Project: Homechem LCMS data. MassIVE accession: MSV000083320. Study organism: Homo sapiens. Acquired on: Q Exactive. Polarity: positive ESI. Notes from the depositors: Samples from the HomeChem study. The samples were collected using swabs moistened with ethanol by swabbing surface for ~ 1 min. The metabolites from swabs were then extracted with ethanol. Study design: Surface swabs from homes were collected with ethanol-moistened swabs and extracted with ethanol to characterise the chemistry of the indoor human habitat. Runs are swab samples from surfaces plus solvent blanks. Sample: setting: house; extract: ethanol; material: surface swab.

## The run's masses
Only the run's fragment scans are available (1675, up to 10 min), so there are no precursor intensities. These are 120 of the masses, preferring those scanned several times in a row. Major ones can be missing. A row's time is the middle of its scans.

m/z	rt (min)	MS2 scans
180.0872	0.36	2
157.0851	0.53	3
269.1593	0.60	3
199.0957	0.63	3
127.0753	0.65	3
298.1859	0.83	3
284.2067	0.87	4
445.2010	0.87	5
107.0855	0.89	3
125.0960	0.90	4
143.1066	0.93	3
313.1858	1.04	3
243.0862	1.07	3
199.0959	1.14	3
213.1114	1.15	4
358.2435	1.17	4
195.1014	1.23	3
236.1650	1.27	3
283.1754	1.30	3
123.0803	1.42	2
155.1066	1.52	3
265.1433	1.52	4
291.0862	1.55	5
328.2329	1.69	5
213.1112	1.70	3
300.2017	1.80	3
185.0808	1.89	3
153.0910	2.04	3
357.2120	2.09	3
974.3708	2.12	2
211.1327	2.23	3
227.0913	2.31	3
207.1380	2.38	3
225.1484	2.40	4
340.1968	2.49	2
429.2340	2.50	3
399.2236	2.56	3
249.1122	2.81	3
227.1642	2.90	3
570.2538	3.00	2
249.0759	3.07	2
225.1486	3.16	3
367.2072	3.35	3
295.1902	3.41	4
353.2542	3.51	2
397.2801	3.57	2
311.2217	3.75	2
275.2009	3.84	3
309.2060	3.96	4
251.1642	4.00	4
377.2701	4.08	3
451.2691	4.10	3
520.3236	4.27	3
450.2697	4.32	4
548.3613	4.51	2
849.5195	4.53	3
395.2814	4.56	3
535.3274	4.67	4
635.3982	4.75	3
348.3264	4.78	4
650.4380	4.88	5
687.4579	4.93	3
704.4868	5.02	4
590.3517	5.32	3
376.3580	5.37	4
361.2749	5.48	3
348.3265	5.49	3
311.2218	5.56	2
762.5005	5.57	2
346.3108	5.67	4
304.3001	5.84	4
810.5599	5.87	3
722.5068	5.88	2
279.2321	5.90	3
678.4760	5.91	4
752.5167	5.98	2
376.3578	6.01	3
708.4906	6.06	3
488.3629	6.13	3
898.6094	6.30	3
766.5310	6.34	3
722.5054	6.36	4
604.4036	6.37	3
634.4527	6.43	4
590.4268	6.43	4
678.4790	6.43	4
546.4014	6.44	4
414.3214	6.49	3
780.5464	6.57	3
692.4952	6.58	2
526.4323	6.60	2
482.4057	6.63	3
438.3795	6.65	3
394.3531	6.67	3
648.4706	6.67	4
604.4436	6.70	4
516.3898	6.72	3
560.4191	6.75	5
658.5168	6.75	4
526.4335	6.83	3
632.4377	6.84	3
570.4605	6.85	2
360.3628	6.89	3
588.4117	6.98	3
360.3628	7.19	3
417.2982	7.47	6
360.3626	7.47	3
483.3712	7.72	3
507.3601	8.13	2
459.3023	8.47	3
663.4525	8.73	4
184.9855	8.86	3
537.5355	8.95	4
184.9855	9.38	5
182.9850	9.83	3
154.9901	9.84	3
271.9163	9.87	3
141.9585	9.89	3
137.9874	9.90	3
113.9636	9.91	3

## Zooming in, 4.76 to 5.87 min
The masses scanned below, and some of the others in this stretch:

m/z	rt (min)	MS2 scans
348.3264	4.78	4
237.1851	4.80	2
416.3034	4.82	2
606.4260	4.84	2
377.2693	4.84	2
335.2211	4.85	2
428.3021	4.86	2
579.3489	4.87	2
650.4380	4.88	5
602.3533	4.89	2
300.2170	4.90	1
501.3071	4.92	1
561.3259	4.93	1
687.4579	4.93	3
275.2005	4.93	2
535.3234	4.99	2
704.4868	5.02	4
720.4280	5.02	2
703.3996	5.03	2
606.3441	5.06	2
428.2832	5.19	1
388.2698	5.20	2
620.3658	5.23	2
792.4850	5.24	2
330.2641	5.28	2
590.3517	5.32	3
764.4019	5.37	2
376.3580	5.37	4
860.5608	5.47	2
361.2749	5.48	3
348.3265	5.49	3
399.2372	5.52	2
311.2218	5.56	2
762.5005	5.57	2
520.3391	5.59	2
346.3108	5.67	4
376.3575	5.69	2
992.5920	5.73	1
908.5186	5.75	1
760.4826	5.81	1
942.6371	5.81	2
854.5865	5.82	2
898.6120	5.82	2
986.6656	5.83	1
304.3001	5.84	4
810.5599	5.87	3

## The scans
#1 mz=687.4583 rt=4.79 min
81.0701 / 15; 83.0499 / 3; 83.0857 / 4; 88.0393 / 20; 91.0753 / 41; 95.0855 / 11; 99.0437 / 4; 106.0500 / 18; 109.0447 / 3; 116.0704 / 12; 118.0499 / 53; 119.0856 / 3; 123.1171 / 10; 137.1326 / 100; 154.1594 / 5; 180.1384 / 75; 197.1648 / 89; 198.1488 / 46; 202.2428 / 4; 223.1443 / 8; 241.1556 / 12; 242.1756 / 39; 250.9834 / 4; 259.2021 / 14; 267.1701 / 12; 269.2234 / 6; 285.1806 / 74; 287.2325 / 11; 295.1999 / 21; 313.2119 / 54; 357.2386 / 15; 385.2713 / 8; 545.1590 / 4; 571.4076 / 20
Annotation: Tentative composition C34H63N4O10+.
Peak formulas, by exact mass:
  571.4076: C29H55N4O7+
  385.2713: C20H37N2O5+
  357.2386: C18H33N2O5+
  313.2119: C16H29N2O4+
  287.2325: C15H31N2O3+
  285.1806: C14H25N2O4+
  269.2234: C15H29N2O2+
  267.1701: C14H23N2O3+
  259.2021: C13H27N2O3+
  242.1756: C13H24NO3+
  241.1556: C12H21N2O3+
  223.1443: C12H19N2O2+
  198.1488: C11H20NO2+
  197.1648: C11H21N2O+
  180.1384: C11H18NO+
  154.1594: C10H20N+
  137.1326: C10H17+
  123.1171: C9H15+
  118.0499: C4H8NO3+
  116.0704: C5H10NO2+
  106.0500: C3H8NO3+
  99.0437: C5H7O2+
  95.0855: C7H11+
  91.0753: C4H11O2+
  88.0393: C3H6NO2+
  83.0857: C6H11+
  81.0701: C6H9+

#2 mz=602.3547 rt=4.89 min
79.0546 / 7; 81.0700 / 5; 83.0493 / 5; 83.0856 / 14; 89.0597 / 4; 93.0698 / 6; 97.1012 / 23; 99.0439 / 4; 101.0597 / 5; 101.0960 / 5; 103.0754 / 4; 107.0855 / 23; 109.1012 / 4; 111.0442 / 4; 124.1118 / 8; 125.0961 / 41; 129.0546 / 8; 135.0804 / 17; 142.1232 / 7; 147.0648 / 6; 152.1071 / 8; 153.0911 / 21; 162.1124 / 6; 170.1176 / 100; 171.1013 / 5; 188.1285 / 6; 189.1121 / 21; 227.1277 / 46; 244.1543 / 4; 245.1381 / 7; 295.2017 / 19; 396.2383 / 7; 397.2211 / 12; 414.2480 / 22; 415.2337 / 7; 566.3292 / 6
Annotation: Tentative composition C30H52NO11+.
Peak formulas, by exact mass:
  415.2337: C21H35O8+
  414.2480: C21H36NO7+
  397.2211: C21H33O7+
  396.2383: C21H34NO6+
  245.1381: C12H21O5+
  227.1277: C12H19O4+
  189.1121: C9H17O4+
  188.1285: C9H18NO3+
  171.1013: C9H15O3+
  170.1176: C9H16NO2+
  162.1124: C7H16NO3+
  153.0911: C9H13O2+
  152.1071: C9H14NO+
  147.0648: C6H11O4+
  142.1232: C8H16NO+
  135.0804: C9H11O+
  129.0546: C6H9O3+
  125.0961: C8H13O+
  124.1118: C8H14N+
  111.0442: C6H7O2+
  109.1012: C8H13+
  107.0855: C8H11+
  103.0754: C5H11O2+
  101.0960: C6H13O+
  101.0597: C5H9O2+
  99.0439: C5H7O2+
  97.1012: C7H13+
  93.0698: C7H9+
  89.0597: C4H9O2+
  83.0856: C6H11+
  83.0493: C5H7O+
  81.0700: C6H9+
  79.0546: C6H7+

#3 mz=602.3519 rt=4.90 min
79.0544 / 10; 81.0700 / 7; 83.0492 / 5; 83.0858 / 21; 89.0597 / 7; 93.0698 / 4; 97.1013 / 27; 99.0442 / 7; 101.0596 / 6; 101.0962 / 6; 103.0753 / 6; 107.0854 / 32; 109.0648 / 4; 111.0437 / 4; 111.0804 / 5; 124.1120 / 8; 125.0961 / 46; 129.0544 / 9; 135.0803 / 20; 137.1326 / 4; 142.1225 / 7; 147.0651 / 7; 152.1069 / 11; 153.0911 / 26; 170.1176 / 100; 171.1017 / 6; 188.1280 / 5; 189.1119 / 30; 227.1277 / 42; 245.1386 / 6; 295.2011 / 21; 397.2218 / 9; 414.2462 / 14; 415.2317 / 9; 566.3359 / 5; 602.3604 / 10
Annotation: Tentative composition C30H52NO11+.
Peak formulas, by exact mass:
  602.3604: C30H52NO11+ (precursor)
  415.2317: C21H35O8+
  397.2218: C21H33O7+
  245.1386: C12H21O5+
  227.1277: C12H19O4+
  189.1119: C9H17O4+
  188.1280: C9H18NO3+
  171.1017: C9H15O3+
  170.1176: C9H16NO2+
  153.0911: C9H13O2+
  152.1069: C9H14NO+
  147.0651: C6H11O4+
  142.1225: C8H16NO+
  137.1326: C10H17+
  135.0803: C9H11O+
  129.0544: C6H9O3+
  125.0961: C8H13O+
  124.1120: C8H14N+
  111.0804: C7H11O+
  111.0437: C6H7O2+
  109.0648: C7H9O+
  107.0854: C8H11+
  103.0753: C5H11O2+
  101.0962: C6H13O+
  101.0596: C5H9O2+
  99.0442: C5H7O2+
  97.1013: C7H13+
  93.0698: C7H9+
  89.0597: C4H9O2+
  83.0858: C6H11+
  83.0492: C5H7O+
  81.0700: C6H9+
  79.0544: C6H7+

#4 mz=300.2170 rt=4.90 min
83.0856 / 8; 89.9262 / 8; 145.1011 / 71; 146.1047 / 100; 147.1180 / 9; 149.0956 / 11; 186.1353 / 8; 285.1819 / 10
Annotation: Low-mass fragments fit 83.0856 C6H11+.

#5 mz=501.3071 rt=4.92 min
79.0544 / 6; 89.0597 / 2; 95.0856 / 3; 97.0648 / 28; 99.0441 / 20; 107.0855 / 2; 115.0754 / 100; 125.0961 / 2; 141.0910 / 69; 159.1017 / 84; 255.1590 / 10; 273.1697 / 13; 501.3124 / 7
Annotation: Candidate ion formulas, none certain: C26H45O9+ 0.45. Low-mass fragments fit 159.1017 C8H15O3+, 141.0910 C8H13O2+, 115.0754 C6H11O2+, 99.0441 C5H7O2+, 97.0648 C6H9O+, 79.0544 C6H7+.

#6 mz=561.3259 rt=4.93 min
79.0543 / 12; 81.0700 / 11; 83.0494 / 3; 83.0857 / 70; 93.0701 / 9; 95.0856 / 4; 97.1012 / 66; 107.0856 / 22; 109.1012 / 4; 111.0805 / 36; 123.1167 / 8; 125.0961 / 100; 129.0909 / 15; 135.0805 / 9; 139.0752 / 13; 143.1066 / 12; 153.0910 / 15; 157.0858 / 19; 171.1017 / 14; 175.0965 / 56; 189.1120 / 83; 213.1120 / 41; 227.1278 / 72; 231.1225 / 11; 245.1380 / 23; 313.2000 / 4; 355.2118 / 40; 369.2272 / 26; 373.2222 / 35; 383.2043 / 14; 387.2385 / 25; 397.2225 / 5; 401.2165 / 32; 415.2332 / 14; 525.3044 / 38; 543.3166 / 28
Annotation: Tentative composition C28H49O11+.
Peak formulas, by exact mass:
  543.3166: C28H47O10+
  525.3044: C28H45O9+
  415.2332: C21H35O8+
  401.2165: C20H33O8+
  397.2225: C21H33O7+
  387.2385: C20H35O7+
  373.2222: C19H33O7+
  369.2272: C20H33O6+
  355.2118: C19H31O6+
  313.2000: C17H29O5+
  245.1380: C12H21O5+
  231.1225: C11H19O5+
  227.1278: C12H19O4+
  213.1120: C11H17O4+
  189.1120: C9H17O4+
  175.0965: C8H15O4+
  171.1017: C9H15O3+
  157.0858: C8H13O3+
  153.0910: C9H13O2+
  143.1066: C8H15O2+
  139.0752: C8H11O2+
  135.0805: C9H11O+
  129.0909: C7H13O2+
  125.0961: C8H13O+
  123.1167: C9H15+
  111.0805: C7H11O+
  109.1012: C8H13+
  107.0856: C8H11+
  97.1012: C7H13+
  95.0856: C7H11+
  93.0701: C7H9+
  83.0857: C6H11+
  81.0700: C6H9+
  79.0543: C6H7+

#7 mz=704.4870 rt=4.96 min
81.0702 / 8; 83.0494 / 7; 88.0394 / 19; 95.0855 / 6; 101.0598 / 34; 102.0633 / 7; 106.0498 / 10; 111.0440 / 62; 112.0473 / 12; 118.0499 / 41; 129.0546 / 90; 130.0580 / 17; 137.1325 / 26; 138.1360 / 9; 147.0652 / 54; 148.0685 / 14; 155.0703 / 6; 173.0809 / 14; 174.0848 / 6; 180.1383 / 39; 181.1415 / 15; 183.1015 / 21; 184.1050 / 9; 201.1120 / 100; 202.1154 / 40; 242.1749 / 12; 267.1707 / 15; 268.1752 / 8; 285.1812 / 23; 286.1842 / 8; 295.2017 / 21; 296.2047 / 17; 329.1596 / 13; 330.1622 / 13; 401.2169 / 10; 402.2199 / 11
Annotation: Low-mass fragments fit 155.0703 C8H11O3+, 137.1325 C10H17+, 129.0546 C6H9O3+, 118.0499 C4H8NO3+, 111.0440 C6H7O2+, 106.0498 C3H8NO3+, 101.0598 C5H9O2+, 95.0855 C7H11+, 88.0394 C3H6NO2+, 83.0494 C5H7O+, 81.0702 C6H9+.

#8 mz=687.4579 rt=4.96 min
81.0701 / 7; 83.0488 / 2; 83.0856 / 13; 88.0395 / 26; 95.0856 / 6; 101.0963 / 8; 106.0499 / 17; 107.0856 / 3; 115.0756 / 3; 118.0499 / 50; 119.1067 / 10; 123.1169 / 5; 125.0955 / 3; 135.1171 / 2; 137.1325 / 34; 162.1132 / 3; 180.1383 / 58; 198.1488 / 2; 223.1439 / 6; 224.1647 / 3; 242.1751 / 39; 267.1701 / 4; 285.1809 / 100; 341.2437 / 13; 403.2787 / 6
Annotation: Ion C34H63N4O10+, likely [M+H]+ of C34H62N4O10; structure open. Class: Carboxylic acids and derivatives.
Possible structures for C34H62N4O10 [M+H]+ (probability):
  CC1(C)CC(NC(=O)OCCCCCCOC(=O)NC2CC(C)(C)CC(C)(CNC(=O)OCCO)C2)CC(C)(CNC(=O)OCCO)C1 (in silico): 0.15
  CC1(C)CC(NC(=O)OCCO)CC(C)(CNC(=O)OCCCCCCOC(=O)NCC2(C)CC(NC(=O)OCCO)CC(C)(C)C2)C1 (in silico): 0.03
  something else: 0.82
Peak formulas, by exact mass:
  403.2787: C20H39N2O6+
  341.2437: C18H33N2O4+
  285.1809: C14H25N2O4+
  267.1701: C14H23N2O3+
  242.1751: C13H24NO3+
  223.1439: C12H19N2O2+
  180.1383: C11H18NO+
  137.1325: C10H17+
  123.1169: C9H15+
  119.1067: C6H15O2+
  118.0499: C4H8NO3+
  106.0499: C3H8NO3+
  101.0963: C6H13O+
  95.0856: C7H11+
  88.0395: C3H6NO2+
  83.0856: C6H11+
  81.0701: C6H9+

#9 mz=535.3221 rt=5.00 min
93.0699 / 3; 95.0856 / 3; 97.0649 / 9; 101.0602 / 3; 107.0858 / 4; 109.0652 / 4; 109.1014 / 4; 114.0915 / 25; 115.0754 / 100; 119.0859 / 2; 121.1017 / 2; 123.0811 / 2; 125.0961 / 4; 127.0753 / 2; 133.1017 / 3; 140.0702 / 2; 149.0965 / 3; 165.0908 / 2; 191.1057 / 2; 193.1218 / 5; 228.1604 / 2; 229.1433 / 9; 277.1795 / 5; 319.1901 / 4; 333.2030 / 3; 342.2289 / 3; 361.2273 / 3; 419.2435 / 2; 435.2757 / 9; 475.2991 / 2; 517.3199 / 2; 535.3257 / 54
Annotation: Tentative composition C28H48NaO8+. This scan alone may not settle the call.
Peak formulas, by exact mass:
  535.3257: C28H48NaO8+ (precursor)
  435.2757: C25H39O6+
  319.1901: C19H27O4+
  277.1795: C17H25O3+
  229.1433: C12H21O4+
  193.1218: C12H17O2+
  115.0754: C6H11O2+
  97.0649: C6H9O+

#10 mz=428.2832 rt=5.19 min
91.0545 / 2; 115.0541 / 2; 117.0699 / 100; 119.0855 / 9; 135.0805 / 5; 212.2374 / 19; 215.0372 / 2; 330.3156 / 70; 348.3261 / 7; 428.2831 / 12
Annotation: C23H42NO4S+ fits the precursor's mass; [M+H]+ of C23H41NO4S. Structure not assigned.
Peak formulas, by exact mass:
  428.2831: C23H42NO4S+ (precursor)
  348.3261: C23H42NO+
  330.3156: C23H40N+
  212.2374: C14H30N+
  135.0805: C9H11O+
  119.0855: C9H11+
  117.0699: C9H9+

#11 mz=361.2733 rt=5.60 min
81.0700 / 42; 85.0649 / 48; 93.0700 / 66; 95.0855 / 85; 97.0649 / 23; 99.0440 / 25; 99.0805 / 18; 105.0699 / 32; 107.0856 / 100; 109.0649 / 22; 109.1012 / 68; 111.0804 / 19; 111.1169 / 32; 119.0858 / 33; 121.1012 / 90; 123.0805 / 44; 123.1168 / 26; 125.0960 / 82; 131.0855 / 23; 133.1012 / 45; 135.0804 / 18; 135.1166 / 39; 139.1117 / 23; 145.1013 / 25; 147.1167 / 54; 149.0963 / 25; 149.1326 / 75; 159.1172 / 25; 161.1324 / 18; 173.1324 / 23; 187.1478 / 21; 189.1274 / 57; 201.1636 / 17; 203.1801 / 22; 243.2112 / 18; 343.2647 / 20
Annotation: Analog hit: FA 18:3;O2 | [M+H-H2O]+ | delta +68.0626 | +C5H8. Ion formula C23H37O3+. The scaffold is a hypothesis.
Peak formulas, by exact mass:
  343.2647: C23H35O2+
  203.1801: C15H23+
  201.1636: C15H21+
  189.1274: C13H17O+
  187.1478: C14H19+
  173.1324: C13H17+
  161.1324: C12H17+
  159.1172: C12H15+
  149.1326: C11H17+
  149.0963: C10H13O+
  147.1167: C11H15+
  145.1013: C11H13+
  139.1117: C9H15O+
  135.1166: C10H15+
  135.0804: C9H11O+
  133.1012: C10H13+
  131.0855: C10H11+
  125.0960: C8H13O+
  123.1168: C9H15+
  123.0805: C8H11O+
  121.1012: C9H13+
  119.0858: C9H11+
  111.0804: C7H11O+
  109.1012: C8H13+
  109.0649: C7H9O+
  107.0856: C8H11+
  105.0699: C8H9+
  97.0649: C6H9O+
  95.0855: C7H11+
  93.0700: C7H9+
  85.0649: C5H9O+
  81.0700: C6H9+

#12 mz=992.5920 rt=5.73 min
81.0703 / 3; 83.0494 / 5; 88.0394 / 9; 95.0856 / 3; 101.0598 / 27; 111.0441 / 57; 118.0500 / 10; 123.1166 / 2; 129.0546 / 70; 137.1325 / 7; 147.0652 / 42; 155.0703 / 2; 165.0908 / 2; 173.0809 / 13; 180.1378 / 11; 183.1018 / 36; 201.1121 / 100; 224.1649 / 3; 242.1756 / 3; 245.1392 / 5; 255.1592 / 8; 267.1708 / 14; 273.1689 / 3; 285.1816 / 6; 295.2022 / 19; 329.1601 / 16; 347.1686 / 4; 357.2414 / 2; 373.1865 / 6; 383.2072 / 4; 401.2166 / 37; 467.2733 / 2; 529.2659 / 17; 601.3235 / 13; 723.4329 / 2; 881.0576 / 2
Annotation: Low-mass fragments fit 137.1325 C10H17+, 129.0546 C6H9O3+, 118.0500 C4H8NO3+, 111.0441 C6H7O2+, 101.0598 C5H9O2+, 88.0394 C3H6NO2+, 83.0494 C5H7O+.

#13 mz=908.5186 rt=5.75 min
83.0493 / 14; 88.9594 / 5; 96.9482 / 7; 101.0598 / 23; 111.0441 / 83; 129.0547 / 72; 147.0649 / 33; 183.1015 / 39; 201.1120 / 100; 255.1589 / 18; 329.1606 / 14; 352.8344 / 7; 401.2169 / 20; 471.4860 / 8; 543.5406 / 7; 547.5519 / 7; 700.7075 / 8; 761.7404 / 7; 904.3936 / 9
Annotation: Ion C44H78NO18+, likely [M+NH4]+ of C44H74O18; structure open.
Peak formulas, by exact mass:
  401.2169: C20H33O8+
  329.1606: C16H25O7+
  255.1589: C14H23O4+
  201.1120: C10H17O4+
  183.1015: C10H15O3+
  147.0649: C6H11O4+
  129.0547: C6H9O3+
  111.0441: C6H7O2+
  101.0598: C5H9O2+
  83.0493: C5H7O+

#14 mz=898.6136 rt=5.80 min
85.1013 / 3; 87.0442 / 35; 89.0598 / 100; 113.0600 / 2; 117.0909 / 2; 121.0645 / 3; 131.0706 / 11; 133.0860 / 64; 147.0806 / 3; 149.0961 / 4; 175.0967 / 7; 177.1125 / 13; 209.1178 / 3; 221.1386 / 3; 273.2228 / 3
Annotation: Ion C45H88NO16+, likely [M+NH4]+ of C45H84O16; structure open.
Possible structures for C45H84O16 [M+NH4]+ (probability):
  CCCCCCCCCc1ccc(OCCOCCOCCOCCOCCOCCOCCOCCOCCOCCOCCOCCOCCOCCOCCO)cc1: 0.44
  CCCCCCC(C)(C)c1ccc(OCCOCCOCCOCCOCCOCCOCCOCCOCCOCCOCCOCCOCCOCCOCCO)cc1: 0.07
  CCC(C)CCC(CC)c1ccc(OCCOCCOCCOCCOCCOCCOCCOCCOCCOCCOCCOCCOCCOCCOCCO)cc1: 0.05
  CCCCCCCCCc1ccccc1OCCOCCOCCOCCOCCOCCOCCOCCOCCOCCOCCOCCOCCOCCOCCO: 0.04
  something else: 0.40
Peak formulas, by exact mass:
  177.1125: C8H17O4+
  175.0967: C8H15O4+
  133.0860: C6H13O3+
  131.0706: C6H11O3+
  89.0598: C4H9O2+
  87.0442: C4H7O2+

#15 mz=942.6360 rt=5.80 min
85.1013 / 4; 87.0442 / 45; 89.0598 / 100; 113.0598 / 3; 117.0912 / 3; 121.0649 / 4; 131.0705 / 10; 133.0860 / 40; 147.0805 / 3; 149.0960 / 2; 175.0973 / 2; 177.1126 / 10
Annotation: Tentatively CCCCCCCCCc1ccc(OCCOCCOCCOCCOCCOCCOCCOCCOCCOCCOCCOCCOCCOCCOCCOCCO)cc1 or a related isomer (C47H88O17, [M+NH4]+).
Possible structures for C47H88O17 [M+NH4]+ (probability):
  CCCCCCCCCc1ccc(OCCOCCOCCOCCOCCOCCOCCOCCOCCOCCOCCOCCOCCOCCOCCOCCO)cc1: 0.37
  CCCCCCC(C)(C)c1ccc(OCCOCCOCCOCCOCCOCCOCCOCCOCCOCCOCCOCCOCCOCCOCCOCCO)cc1: 0.07
  CCCCCC(C)(CC)c1ccc(OCCOCCOCCOCCOCCOCCOCCOCCOCCOCCOCCOCCOCCOCCOCCOCCO)cc1: 0.06
  CCCC(C)(CC(C)C)c1ccc(OCCOCCOCCOCCOCCOCCOCCOCCOCCOCCOCCOCCOCCOCCOCCOCCO)cc1: 0.06
  something else: 0.44
Peak formulas, by exact mass:
  177.1126: C8H17O4+
  133.0860: C6H13O3+
  131.0705: C6H11O3+
  89.0598: C4H9O2+
  87.0442: C4H7O2+

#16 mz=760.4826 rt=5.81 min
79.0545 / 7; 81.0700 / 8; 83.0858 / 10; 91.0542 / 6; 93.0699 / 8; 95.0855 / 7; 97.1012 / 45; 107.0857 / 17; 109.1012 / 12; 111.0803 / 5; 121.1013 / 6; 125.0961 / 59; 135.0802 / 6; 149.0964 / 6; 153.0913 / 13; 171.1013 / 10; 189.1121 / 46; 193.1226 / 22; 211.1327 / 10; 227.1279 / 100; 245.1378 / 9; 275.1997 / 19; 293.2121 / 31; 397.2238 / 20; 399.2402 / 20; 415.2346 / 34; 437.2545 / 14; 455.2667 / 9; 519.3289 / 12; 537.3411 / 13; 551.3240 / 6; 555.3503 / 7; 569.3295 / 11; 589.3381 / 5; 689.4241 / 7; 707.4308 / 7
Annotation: Tentative composition C39H70NO13+.
Peak formulas, by exact mass:
  689.4241: C39H61O10+
  537.3411: C30H49O8+
  437.2545: C24H37O7+
  399.2402: C24H33NO4+•
  397.2238: C21H33O7+
  293.2121: C18H29O3+
  275.1997: C18H27O2+
  245.1378: C12H21O5+
  227.1279: C12H19O4+
  211.1327: C12H19O3+
  193.1226: C12H17O2+
  189.1121: C9H17O4+
  171.1013: C9H15O3+
  153.0913: C9H13O2+
  149.0964: C10H13O+
  135.0802: C9H11O+
  125.0961: C8H13O+
  121.1013: C9H13+
  111.0803: C7H11O+
  109.1012: C8H13+
  107.0857: C8H11+
  97.1012: C7H13+
  95.0855: C7H11+
  93.0699: C7H9+
  91.0542: C7H7+
  83.0858: C6H11+
  81.0700: C6H9+
  79.0545: C6H7+

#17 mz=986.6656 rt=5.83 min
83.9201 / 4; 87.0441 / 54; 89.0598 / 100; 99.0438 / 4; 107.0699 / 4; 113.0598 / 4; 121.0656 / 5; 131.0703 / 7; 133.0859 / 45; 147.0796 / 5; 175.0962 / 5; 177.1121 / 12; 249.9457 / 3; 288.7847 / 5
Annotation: Tentative composition C49H96NO18+.
Possible structures for C49H92O18 [M+NH4]+ (probability):
  CCCCCCCCCc1ccc(OCCOCCOCCOCCOCCOCCOCCOCCOCCOCCOCCOCCOCCOCCOCCOCCOCCO)cc1: 0.41
  something else: 0.59
Peak formulas, by exact mass:
  177.1121: C8H17O4+
  175.0962: C8H15O4+
  147.0796: C10H11O+
  133.0859: C6H13O3+
  131.0703: C6H11O3+
  121.0656: C8H9O+
  107.0699: C4H11O3+
  89.0598: C4H9O2+
  87.0441: C4H7O2+

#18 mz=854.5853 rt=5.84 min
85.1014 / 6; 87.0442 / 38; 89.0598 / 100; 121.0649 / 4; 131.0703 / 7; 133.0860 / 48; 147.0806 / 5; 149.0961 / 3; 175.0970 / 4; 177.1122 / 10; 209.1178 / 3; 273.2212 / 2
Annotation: Tentatively CCCCCCCCCc1ccc(OCCOCCOCCOCCOCCOCCOCCOCCOCCOCCOCCOCCOCCOCCO)cc1 or a related isomer (C43H80O15, [M+NH4]+).
Possible structures for C43H80O15 [M+NH4]+ (probability):
  CCCCCCCCCc1ccc(OCCOCCOCCOCCOCCOCCOCCOCCOCCOCCOCCOCCOCCOCCO)cc1: 0.33
  CCC(C)CCC(CC)c1ccc(OCCOCCOCCOCCOCCOCCOCCOCCOCCOCCOCCOCCOCCOCCO)cc1: 0.06
  CCCCCCC(C)(C)c1ccc(OCCOCCOCCOCCOCCOCCOCCOCCOCCOCCOCCOCCOCCOCCO)cc1: 0.04
  something else: 0.57
Peak formulas, by exact mass:
  177.1122: C8H17O4+
  175.0970: C8H15O4+
  147.0806: C10H11O+
  133.0860: C6H13O3+
  131.0703: C6H11O3+
  89.0598: C4H9O2+
  87.0442: C4H7O2+
  85.1014: C6H13+

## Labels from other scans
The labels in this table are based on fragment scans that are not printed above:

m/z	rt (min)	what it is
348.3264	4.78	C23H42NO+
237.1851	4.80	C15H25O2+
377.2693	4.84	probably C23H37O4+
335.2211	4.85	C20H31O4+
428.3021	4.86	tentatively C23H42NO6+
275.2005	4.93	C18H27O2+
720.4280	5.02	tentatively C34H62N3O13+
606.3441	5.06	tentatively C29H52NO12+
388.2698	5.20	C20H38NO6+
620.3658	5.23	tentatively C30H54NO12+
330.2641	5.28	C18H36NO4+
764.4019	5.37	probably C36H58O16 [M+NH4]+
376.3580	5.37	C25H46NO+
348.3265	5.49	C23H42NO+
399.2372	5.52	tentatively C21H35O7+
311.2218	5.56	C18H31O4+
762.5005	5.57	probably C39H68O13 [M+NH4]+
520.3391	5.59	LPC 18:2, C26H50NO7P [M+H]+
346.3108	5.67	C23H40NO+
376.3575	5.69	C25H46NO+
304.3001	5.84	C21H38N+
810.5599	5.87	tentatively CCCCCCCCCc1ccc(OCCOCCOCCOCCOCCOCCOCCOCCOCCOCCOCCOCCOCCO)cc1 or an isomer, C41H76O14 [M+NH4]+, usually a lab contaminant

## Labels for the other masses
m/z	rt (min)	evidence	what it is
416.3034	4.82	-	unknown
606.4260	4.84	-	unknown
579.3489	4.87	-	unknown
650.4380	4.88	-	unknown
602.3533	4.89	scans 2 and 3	tentatively C30H52NO11+
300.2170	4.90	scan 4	unknown
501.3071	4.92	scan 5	unknown
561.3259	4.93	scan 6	tentatively C28H49O11+
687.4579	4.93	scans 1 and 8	probably C34H62N4O10 [M+H]+
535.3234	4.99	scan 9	tentatively C28H48NaO8+
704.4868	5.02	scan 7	unknown
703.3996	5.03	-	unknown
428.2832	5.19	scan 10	probably C23H41NO4S [M+H]+
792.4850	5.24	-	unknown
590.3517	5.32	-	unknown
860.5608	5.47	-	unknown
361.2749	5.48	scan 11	C23H37O3+
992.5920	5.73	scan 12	unknown
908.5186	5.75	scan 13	probably C44H74O18 [M+NH4]+
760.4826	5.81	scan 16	tentatively C39H70NO13+
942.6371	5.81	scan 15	tentatively CCCCCCCCCc1ccc(OCCOCCOCCOCCOCCOCCOCCOCCOCCOCCOCCOCCOCCOCCOCCOCCO)cc1 or an isomer, C47H88O17 [M+NH4]+, usually a lab contaminant
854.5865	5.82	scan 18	tentatively CCCCCCCCCc1ccc(OCCOCCOCCOCCOCCOCCOCCOCCOCCOCCOCCOCCOCCOCCO)cc1 or an isomer, C43H80O15 [M+NH4]+, usually a lab contaminant
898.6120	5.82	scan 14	probably C45H84O16 [M+NH4]+
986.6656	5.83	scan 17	tentatively C49H96NO18+